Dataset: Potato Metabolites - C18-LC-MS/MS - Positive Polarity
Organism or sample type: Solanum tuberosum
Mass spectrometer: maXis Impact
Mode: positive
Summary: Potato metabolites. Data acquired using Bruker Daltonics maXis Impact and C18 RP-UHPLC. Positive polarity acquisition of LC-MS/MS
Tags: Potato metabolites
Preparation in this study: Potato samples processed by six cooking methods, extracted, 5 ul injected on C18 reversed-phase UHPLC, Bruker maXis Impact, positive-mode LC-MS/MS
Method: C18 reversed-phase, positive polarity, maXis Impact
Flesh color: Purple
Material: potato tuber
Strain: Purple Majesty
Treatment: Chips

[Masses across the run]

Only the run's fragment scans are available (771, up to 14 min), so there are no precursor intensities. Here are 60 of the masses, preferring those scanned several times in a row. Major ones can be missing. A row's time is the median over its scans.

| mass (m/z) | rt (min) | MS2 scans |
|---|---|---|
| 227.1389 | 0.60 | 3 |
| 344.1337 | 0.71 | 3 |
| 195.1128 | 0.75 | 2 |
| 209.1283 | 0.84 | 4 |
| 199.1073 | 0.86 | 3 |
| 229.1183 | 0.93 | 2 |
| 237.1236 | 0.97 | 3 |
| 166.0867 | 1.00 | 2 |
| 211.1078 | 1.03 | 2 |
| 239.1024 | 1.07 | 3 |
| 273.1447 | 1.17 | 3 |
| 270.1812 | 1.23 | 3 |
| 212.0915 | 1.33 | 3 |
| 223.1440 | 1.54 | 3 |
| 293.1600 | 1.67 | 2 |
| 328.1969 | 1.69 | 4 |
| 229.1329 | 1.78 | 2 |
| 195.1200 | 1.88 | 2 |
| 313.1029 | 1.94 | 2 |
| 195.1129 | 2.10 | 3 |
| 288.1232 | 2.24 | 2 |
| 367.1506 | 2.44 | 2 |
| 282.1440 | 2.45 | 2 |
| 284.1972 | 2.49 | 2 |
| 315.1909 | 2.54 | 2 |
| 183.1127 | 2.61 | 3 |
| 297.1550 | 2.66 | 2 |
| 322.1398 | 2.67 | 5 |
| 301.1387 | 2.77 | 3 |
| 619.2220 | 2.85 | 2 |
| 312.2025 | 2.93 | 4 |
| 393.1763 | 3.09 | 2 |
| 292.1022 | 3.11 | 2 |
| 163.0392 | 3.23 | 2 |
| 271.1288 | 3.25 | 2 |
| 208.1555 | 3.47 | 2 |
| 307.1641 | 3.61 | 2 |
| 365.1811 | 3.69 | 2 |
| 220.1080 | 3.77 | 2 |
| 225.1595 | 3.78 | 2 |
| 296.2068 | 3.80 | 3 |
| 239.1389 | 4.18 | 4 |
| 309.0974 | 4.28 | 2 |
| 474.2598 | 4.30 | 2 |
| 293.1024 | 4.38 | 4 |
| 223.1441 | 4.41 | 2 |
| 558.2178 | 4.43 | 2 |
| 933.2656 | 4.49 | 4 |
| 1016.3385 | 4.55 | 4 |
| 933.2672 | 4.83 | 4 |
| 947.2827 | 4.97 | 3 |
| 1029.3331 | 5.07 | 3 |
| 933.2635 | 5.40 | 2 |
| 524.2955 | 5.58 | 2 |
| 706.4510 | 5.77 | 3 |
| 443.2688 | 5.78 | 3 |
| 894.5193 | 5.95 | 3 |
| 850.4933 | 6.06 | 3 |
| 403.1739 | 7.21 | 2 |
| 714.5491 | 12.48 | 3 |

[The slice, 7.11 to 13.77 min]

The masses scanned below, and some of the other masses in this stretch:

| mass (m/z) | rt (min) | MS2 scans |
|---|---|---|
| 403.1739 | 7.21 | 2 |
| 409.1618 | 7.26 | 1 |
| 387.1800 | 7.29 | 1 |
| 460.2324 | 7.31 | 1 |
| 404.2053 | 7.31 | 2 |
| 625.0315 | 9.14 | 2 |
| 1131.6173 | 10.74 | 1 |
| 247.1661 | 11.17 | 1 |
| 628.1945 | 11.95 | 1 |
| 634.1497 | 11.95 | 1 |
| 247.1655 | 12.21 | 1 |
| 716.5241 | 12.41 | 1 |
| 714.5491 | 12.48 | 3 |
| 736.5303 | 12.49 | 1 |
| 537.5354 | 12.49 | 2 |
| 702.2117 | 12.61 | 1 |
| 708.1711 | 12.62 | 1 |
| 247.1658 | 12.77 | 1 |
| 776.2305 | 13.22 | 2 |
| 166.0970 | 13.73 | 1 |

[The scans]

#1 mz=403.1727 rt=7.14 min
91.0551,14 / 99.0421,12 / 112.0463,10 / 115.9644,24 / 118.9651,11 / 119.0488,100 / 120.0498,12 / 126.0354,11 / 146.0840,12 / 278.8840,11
Composition C22H27O7+; not identified further. A better scan would help confirm this. Much of the strong signal is not assigned to this ion.

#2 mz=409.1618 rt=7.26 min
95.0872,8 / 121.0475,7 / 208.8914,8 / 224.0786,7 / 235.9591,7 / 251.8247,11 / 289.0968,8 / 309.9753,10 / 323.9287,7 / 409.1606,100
Composition C22H26NaO6+; not identified further. This ion alone may not settle the call.

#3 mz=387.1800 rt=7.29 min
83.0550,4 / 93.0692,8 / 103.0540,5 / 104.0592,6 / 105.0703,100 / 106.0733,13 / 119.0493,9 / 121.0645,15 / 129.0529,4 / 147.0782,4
Likely formula C22H26O6 ([M+H]+, ion C22H27O6+). A better scan would help confirm this. (p = 0.81).
Peaks: 93.0692: C7H9+; 103.0540: C8H7+; 105.0703: C8H9+; 119.0493: C8H7O+; 121.0645: C8H9O+
Possible structures for C22H26O6 [M+H]+ (probability): Cc1ccc(C2OC3COC(c4ccc(C)cc4)OC3C(C(O)CO)O2)cc1 31%; Cc1cccc(C2OC3COC(c4cccc(C)c4)OC3C(C(O)CO)O2)c1 8%; Cc1ccc(C2OC3COC(c4ccccc4C)OC3C(C(O)CO)O2)cc1 4%; not listed 57%

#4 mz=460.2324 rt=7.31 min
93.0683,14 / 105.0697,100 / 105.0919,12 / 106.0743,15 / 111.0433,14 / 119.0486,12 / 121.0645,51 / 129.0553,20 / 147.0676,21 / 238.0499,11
Ion formula probably C25H34NO7+. (p = 0.53).
Peaks: 105.0697: C8H9+; 105.0919: C5H13O2+; 111.0433: C6H7O2+; 119.0486: C8H7O+; 121.0645: C8H9O+; 129.0553: C6H9O3+; 147.0676: C9H9NO+•; 238.0499: C14H8NO3+

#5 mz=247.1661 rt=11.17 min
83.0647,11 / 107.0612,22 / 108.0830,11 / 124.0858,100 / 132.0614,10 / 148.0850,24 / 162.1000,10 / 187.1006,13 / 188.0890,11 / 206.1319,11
Ion formula probably C11H23N2O4+. Much of the strong signal is not assigned to this ion.

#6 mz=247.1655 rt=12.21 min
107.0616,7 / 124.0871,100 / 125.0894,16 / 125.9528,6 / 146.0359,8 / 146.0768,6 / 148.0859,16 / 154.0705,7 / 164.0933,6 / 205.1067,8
Ion formula probably C12H19N6+. (p = 0.79).
Peaks: 124.0871: C6H10N3+; 148.0859: C8H10N3+ loss of C4H9N3; 164.0933: C7H10N5+ loss of C5H9N

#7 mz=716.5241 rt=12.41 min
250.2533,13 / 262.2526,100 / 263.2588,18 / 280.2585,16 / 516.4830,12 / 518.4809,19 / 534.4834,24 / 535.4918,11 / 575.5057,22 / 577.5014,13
Likely formula C39H74NO8P ([M+H]+, ion C39H75NO8P+). (p = 0.75).
Peaks: 250.2533: C17H32N+; 262.2526: C18H32N+; 575.5057: C37H67O4+

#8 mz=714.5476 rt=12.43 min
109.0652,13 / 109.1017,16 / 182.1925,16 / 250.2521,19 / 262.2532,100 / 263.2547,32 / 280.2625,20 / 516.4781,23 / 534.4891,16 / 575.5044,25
Likely the lipid HexCer 34:2;O3 (C40H75NO9, [M+H]+). (p = 0.75).
Peaks: 109.0652: C7H9O+; 109.1017: C8H13+; 250.2521: C17H32N+; 262.2532: C18H32N+; 280.2625: C18H34NO+; 516.4781: C34H62NO2+; 534.4891: C34H64NO3+; 575.5044: C37H67O4+

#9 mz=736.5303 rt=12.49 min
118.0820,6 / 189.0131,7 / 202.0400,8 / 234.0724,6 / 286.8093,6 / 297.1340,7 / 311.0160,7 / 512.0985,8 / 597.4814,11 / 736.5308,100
Elutes with scan 8, and together they fit one molecule, C40H75NO9, as [M+H]+ there and [M+Na]+ here. The ion is then C40H75NNaO9+.

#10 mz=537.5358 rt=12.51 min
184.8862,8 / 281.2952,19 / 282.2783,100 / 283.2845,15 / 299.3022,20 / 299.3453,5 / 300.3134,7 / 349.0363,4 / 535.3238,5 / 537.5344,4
Likely formula C34H68N2O2 ([M+H]+, ion C34H69N2O2+). A better scan would help confirm this. (p = 0.74).
Peaks: 281.2952: C18H37N2+; 282.2783: C18H36NO+; 537.5344: precursor
Possible structures for C34H68N2O2 [M+H]+ (probability): N-[2-(hexadecanoylamino)ethyl]hexadecanamide, CCCCCCCCCCCCCCCC(=O)NCCNC(=O)CCCCCCCCCCCCCCC 21%; 2-hexyl-N-[2-(2-hexyldecanoylamino)ethyl]decanamide, CCCCCCCCC(CCCCCC)C(=O)NCCNC(=O)C(CCCCCC)CCCCCCCC 3%; not listed 76%

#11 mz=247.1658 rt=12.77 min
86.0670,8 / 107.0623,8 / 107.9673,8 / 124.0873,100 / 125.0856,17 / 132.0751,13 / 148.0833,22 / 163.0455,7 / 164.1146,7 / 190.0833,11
Ion formula probably C12H19N6+. A better scan would help confirm this. (p = 0.87).
Peaks: 124.0873: C6H10N3+

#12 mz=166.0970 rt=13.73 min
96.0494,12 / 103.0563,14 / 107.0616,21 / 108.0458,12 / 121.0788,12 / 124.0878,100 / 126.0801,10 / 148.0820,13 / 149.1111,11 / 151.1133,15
Ion formula probably C8H12N3O+. A better scan would help confirm this.

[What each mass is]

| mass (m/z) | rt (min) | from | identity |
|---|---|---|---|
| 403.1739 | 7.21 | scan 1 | probably C22H27O7+ (the spectrum may be mixed) |
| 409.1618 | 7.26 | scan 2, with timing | probably [M+Na]+ of the molecule that gives 387.1800 (C22H26O6) |
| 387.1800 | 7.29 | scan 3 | probably C22H26O6 [M+H]+ |
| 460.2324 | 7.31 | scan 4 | tentatively C25H34NO7+ |
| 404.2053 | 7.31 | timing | probably [M+NH4]+ of the molecule that gives 387.1800 (C22H26O6) |
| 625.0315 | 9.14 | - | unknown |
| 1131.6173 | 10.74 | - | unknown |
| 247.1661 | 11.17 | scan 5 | tentatively C11H23N2O4+ (the spectrum may be mixed) |
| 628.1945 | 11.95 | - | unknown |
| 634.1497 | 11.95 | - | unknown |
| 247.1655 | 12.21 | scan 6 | tentatively C12H19N6+ |
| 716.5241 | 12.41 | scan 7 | probably C39H74NO8P [M+H]+ |
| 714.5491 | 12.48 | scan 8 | likely HexCer 34:2;O3, C40H75NO9 [M+H]+ |
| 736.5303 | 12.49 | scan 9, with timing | probably [M+Na]+ of the molecule that gives 714.5491 (likely HexCer 34:2;O3) |
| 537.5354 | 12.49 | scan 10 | probably C34H68N2O2 [M+H]+ |
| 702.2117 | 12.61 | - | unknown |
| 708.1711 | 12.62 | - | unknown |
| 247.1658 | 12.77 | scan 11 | tentatively C12H19N6+ |
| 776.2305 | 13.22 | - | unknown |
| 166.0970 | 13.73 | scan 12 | tentatively C8H12N3O+ |

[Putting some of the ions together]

- At 7.29 min, 3 masses probably come from one molecule, C22H26O6: 387.1800 [M+H]+, 409.1618 [M+Na]+ and 404.2053 [M+NH4]+.
- At 12.48 min, 2 masses probably come from one molecule, likely HexCer 34:2;O3 (C40H75NO9): 714.5491 [M+H]+ and 736.5303 [M+Na]+.